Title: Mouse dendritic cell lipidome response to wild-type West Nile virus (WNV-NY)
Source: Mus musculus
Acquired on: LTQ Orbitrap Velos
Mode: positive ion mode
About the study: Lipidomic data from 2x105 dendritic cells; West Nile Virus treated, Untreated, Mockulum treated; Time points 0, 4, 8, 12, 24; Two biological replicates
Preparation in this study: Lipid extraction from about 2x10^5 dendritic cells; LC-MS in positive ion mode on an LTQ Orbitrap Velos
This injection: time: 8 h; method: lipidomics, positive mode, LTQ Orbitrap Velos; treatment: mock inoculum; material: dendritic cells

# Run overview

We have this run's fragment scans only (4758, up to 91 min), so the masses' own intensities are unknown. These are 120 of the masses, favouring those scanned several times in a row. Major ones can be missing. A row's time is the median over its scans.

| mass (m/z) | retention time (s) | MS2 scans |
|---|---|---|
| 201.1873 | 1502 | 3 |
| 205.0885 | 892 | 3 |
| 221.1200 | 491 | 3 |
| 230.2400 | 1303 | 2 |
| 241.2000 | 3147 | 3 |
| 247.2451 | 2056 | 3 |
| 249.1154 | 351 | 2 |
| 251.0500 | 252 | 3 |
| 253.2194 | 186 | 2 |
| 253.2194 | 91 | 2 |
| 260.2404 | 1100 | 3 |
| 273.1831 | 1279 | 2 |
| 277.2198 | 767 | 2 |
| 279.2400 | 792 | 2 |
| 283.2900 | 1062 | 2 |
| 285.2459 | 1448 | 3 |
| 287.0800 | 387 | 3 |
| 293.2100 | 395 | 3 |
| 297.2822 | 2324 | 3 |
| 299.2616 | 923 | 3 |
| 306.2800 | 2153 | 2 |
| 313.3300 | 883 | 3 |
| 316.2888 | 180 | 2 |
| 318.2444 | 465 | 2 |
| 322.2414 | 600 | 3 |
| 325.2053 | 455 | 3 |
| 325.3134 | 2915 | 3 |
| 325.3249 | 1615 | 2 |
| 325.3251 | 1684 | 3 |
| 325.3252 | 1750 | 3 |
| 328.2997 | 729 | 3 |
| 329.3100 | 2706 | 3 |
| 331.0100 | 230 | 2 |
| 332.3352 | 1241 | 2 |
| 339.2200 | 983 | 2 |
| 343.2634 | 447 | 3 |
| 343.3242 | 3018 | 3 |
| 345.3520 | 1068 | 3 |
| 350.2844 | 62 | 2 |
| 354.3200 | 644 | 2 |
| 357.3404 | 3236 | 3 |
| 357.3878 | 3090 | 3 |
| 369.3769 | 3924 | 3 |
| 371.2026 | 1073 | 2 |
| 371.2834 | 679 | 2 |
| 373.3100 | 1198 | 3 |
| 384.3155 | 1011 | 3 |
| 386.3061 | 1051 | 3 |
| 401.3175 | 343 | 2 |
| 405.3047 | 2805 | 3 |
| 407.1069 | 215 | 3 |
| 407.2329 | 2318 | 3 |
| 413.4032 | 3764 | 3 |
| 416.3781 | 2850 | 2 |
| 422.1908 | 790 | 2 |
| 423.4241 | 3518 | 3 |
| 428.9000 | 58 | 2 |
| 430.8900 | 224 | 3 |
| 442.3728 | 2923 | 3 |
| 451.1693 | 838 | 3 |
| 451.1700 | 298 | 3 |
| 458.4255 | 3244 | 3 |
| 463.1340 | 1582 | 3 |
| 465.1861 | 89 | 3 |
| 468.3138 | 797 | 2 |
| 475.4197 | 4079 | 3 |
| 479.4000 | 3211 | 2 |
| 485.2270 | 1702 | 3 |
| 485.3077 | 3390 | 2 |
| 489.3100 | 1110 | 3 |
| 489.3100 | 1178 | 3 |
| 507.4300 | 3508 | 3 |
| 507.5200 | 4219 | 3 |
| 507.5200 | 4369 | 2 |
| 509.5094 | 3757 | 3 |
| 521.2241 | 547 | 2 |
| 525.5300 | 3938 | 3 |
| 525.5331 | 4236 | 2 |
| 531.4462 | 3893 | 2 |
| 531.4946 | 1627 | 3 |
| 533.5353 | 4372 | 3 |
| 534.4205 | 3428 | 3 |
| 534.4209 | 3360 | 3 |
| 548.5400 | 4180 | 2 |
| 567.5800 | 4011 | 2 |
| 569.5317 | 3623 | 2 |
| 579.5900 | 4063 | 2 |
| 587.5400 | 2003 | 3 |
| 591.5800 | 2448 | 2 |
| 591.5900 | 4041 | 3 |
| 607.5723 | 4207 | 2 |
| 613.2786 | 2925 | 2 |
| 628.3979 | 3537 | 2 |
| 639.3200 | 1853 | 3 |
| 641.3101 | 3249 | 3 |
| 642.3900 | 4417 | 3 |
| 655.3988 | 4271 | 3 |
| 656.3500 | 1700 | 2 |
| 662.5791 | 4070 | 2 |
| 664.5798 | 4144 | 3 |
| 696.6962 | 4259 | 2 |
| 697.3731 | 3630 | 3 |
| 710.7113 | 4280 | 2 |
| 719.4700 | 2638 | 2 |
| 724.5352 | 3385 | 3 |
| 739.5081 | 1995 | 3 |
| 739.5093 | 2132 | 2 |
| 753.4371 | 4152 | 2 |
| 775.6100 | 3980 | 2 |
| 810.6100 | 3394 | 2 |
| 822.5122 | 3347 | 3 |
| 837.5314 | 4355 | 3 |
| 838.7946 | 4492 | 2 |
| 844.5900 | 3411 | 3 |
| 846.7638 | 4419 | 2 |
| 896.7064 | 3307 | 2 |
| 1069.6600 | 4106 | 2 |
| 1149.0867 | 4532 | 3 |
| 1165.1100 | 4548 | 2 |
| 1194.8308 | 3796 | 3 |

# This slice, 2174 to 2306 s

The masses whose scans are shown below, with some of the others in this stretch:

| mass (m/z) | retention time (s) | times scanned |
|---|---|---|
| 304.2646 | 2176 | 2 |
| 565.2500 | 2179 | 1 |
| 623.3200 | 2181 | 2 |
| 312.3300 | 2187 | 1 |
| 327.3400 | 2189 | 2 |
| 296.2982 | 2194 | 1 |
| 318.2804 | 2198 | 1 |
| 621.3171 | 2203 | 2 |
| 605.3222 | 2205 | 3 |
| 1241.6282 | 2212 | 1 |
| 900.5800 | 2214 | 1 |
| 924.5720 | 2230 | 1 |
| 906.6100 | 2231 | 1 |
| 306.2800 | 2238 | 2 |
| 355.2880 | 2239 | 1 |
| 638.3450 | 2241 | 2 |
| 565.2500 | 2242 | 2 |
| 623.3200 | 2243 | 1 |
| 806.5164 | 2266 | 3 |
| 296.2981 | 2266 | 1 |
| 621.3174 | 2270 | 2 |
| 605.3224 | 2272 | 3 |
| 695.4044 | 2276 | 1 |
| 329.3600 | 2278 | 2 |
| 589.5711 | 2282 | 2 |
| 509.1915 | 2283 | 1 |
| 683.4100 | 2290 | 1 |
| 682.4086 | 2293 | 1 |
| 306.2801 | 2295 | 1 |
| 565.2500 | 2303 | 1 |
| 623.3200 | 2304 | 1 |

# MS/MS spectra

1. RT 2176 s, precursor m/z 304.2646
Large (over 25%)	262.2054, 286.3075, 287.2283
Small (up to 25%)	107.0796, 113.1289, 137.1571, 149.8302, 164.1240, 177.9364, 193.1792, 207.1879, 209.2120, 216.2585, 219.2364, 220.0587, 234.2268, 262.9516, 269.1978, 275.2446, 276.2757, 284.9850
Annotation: Ion formula C18H35NNaO+; adduct and structure open. This ion alone may not settle the call. Much of the strong signal is not assigned to this ion.

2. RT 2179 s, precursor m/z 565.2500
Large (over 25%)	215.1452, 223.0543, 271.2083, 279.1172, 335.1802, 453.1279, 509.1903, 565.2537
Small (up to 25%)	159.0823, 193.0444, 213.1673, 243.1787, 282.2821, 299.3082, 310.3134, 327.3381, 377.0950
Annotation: Best ion formula, uncertain: C29H43O7P2+. Estimated probability 0.58.
Annotated peaks: 159.0823 C11H11O+ | 213.1673 C16H21+ | 215.1452 C15H19O+ | 223.0543 C11H12O3P+ | 243.1787 C17H23O+ | 271.2083 C19H27O+ | 377.0950 C15H23O7P2+ | 453.1279 C21H27O7P2+ | 509.1903 C25H35O7P2+ (C4H8 lost) | 565.2537 C29H43O7P2+ (precursor)

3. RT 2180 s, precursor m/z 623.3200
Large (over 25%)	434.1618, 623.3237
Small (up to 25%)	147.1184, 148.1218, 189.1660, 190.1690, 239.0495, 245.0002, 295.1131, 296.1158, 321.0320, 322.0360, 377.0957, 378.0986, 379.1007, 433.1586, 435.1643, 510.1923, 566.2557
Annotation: Best ion formula, uncertain: C33H51O7P2+. The selected precursor is its M+2 isotope peak.

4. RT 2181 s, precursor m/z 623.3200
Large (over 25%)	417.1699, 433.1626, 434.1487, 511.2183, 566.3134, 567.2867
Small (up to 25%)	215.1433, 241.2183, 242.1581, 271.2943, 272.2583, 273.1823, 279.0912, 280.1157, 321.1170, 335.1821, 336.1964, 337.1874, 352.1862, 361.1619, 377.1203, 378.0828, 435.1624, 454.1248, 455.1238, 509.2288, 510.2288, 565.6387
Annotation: Best ion formula, uncertain: C33H51O7P2+. The selected precursor is its M+2 isotope peak. Estimated probability 0.56.

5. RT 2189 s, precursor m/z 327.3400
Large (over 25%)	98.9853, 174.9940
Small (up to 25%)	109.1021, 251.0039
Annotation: Ion formula C20H43N2O+; adduct and structure open. A better scan would help confirm this.

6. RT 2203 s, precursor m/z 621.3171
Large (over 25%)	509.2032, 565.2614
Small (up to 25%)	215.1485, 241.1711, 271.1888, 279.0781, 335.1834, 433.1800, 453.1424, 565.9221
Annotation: Ion formula C33H51O7P2+; adduct and structure open. A better scan would help confirm this.

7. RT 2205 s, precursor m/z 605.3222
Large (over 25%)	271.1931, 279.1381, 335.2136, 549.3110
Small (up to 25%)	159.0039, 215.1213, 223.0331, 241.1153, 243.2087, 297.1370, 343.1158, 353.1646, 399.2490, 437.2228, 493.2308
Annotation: Ion formula C33H51O6P2+; adduct and structure open. A better scan would help confirm this.

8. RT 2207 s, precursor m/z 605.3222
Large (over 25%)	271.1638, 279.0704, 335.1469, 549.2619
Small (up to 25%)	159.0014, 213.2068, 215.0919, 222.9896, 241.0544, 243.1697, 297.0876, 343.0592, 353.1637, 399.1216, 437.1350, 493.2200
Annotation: Ion formula C33H51O6P2+; adduct and structure open. A better scan would help confirm this.

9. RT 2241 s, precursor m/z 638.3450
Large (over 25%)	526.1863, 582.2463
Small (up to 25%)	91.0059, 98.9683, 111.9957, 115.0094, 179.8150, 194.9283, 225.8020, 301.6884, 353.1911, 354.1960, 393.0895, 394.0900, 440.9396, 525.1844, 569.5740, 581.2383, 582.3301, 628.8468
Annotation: Best ion formula, uncertain: C33H54NO7P2+. This ion alone may not settle the call. Much of the strong signal is not assigned to this ion.

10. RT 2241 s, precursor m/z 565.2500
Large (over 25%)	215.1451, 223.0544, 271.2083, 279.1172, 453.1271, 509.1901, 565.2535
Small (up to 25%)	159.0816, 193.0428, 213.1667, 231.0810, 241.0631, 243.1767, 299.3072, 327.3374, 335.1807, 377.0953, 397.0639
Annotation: Best ion formula, uncertain: C29H43O7P2+. Estimated probability 0.58.
Annotated peaks: 159.0816 C11H11O+ | 213.1667 C16H21+ | 215.1451 C15H19O+ | 243.1767 C17H23O+ | 271.2083 C19H27O+ | 377.0953 C15H23O7P2+ | 397.0639 C17H19O7P2+ | 453.1271 C21H27O7P2+ | 509.1901 C25H35O7P2+ (C4H8 lost) | 565.2535 C29H43O7P2+ (precursor)

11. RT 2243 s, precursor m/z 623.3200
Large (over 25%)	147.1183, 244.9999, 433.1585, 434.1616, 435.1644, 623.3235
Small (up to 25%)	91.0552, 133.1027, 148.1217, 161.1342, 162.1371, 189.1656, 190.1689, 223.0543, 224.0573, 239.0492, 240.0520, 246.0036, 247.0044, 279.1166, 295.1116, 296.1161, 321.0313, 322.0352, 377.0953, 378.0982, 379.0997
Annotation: Best ion formula, uncertain: C33H51O7P2+. The selected precursor is its M+2 isotope peak.

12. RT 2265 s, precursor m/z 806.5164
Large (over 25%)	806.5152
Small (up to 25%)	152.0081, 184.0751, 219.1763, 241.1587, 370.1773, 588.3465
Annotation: Tentatively CC(C)Cc1cc(Cn2c(=O)n(Cc3cc(CC(C)C)c(O)c(C(C)(C)C)c3)c(=O)n(Cc3cc(CC(C)C)c(O)c(C(C)(C)C)c3)c2=O)cc(C(C)(C)C)c1O or a related isomer (C48H69N3O6, [M+Na]+). Estimated probability 0.51. Likely class: Benzene and substituted derivatives.
Annotated peaks: 152.0081 C3H3N3NaO3+ | 806.5152 C48H69N3NaO6+ (precursor)

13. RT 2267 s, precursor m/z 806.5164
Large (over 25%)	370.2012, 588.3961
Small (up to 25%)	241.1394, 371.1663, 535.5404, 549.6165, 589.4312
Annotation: Likely formula C48H69N3O6 ([M+Na]+, ion C48H69N3NaO6+). Estimated probability 0.75. Likely class: Benzene and substituted derivatives. A better scan would help confirm this.

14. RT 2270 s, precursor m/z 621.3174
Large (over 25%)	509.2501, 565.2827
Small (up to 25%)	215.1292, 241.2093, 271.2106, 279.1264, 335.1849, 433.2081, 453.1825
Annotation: Ion formula C33H51O7P2+; adduct and structure open. A better scan would help confirm this.

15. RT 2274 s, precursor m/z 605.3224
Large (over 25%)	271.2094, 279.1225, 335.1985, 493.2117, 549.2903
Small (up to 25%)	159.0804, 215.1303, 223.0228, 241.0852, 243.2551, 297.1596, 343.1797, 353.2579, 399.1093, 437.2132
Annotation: Likely Bis (2,4-di-tert-butylphenyl) pentaerythritol diphosphite, CC(C)(C)c1ccc(OP2OCC3(CO2)COP(Oc2ccc(C(C)(C)C)cc2C(C)(C)C)OC3)c(C(C)(C)C)c1 (C33H50O6P2, [M+H]+). Estimated probability 0.73. Likely class: Benzene and substituted derivatives. A better scan would help confirm this.
Annotated peaks: 271.2094 C19H27O+ | 279.1225 C22H15+ | 549.2903 C30H47O5P2+ (C3H4O lost)
Candidates for C33H50O6P2 [M+H]+, with the chance of each: Bis (2,4-di-tert-butylphenyl) pentaerythritol diphosphite, CC(C)(C)c1ccc(OP2OCC3(CO2)COP(Oc2ccc(C(C)(C)C)cc2C(C)(C)C)OC3)c(C(C)(C)C)c1 (0.73) | none of these (0.27)

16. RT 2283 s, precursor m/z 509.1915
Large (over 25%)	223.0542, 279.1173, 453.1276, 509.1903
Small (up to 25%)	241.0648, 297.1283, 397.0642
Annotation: Reads as metal adduct ion. Estimated probability 0.66.

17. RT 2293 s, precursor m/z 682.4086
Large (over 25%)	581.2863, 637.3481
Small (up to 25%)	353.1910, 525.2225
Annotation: Precursor loses C2H7N to 637.3481. Ranked ion formulas (unconfirmed): C32H60NO14+, score 0.20. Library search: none.

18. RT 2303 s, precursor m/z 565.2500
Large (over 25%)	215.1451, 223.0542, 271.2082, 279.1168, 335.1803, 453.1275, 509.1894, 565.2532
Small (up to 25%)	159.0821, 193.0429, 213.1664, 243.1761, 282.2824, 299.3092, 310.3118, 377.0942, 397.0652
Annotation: Best ion formula, uncertain: C29H43O7P2+. Estimated probability 0.58.
Annotated peaks: 159.0821 C11H11O+ | 213.1664 C16H21+ | 215.1451 C15H19O+ | 243.1761 C17H23O+ | 271.2082 C19H27O+ | 377.0942 C15H23O7P2+ | 397.0652 C17H19O7P2+ | 453.1275 C21H27O7P2+ | 509.1894 C25H35O7P2+ (C4H8 lost) | 565.2532 C29H43O7P2+ (precursor)

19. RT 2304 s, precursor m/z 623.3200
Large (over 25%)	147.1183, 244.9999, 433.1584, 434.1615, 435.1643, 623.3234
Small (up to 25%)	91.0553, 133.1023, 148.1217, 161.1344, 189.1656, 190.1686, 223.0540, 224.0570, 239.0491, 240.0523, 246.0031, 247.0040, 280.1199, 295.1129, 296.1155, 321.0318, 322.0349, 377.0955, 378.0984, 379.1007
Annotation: Best ion formula, uncertain: C33H51O7P2+. The selected precursor is its M+2 isotope peak.

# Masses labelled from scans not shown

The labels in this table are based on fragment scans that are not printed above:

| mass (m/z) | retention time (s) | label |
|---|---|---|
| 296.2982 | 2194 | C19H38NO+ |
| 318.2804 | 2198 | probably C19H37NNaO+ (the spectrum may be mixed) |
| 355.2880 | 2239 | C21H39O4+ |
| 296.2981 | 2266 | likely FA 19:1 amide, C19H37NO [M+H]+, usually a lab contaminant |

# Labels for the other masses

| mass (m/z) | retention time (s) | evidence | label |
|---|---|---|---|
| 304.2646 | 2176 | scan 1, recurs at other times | probably C18H35NNaO+ (the spectrum may be mixed) (perhaps background, or a peak's tail) |
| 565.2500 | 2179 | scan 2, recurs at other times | tentatively C29H43O7P2+ (perhaps background, or a peak's tail) |
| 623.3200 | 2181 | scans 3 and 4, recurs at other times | perhaps an isotope peak of C33H51O7P2+ (perhaps background, or a peak's tail) |
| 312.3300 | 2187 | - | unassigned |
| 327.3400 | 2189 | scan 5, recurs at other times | probably C20H43N2O+ (perhaps background, or a peak's tail) |
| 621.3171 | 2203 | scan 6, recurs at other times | probably C33H51O7P2+ (perhaps background, or a peak's tail) |
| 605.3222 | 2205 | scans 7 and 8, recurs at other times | probably C33H51O6P2+ (perhaps background, or a peak's tail) |
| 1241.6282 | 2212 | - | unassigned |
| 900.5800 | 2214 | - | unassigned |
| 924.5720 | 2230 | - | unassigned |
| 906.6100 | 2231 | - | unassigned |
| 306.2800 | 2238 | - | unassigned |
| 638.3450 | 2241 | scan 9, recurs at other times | tentatively C33H54NO7P2+ (the spectrum may be mixed) (perhaps background, or a peak's tail) |
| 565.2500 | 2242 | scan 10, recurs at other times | tentatively C29H43O7P2+ (perhaps background, or a peak's tail) |
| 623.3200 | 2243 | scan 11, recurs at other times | perhaps an isotope peak of C33H51O7P2+ (perhaps background, or a peak's tail) |
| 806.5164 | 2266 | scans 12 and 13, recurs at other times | tentatively CC(C)Cc1cc(Cn2c(=O)n(Cc3cc(CC(C)C)c(O)c(C(C)(C)C)c3)c(=O)n(Cc3cc(CC(C)C)c(O)c(C(C)(C)C)c3)c2=O)cc(C(C)(C)C)c1O or an isomer, C48H69N3O6 [M+Na]+, usually a lab contaminant (perhaps background, or a peak's tail) |
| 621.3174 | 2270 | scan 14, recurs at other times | probably C33H51O7P2+ (perhaps background, or a peak's tail) |
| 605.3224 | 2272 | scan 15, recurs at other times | likely Bis (2,4-di-tert-butylphenyl) pentaerythritol diphosphite, C33H50O6P2 [M+H]+, usually a lab contaminant (perhaps background, or a peak's tail) |
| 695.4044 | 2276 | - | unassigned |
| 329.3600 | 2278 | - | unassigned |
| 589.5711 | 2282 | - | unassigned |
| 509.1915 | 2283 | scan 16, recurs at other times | probably a metal adduct ion (perhaps background, or a peak's tail) |
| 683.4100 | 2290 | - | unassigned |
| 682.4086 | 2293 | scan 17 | unassigned |
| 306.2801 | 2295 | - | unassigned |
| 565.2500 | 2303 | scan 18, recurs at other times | tentatively C29H43O7P2+ (perhaps background, or a peak's tail) |
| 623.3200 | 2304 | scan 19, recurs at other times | perhaps an isotope peak of C33H51O7P2+ (perhaps background, or a peak's tail) |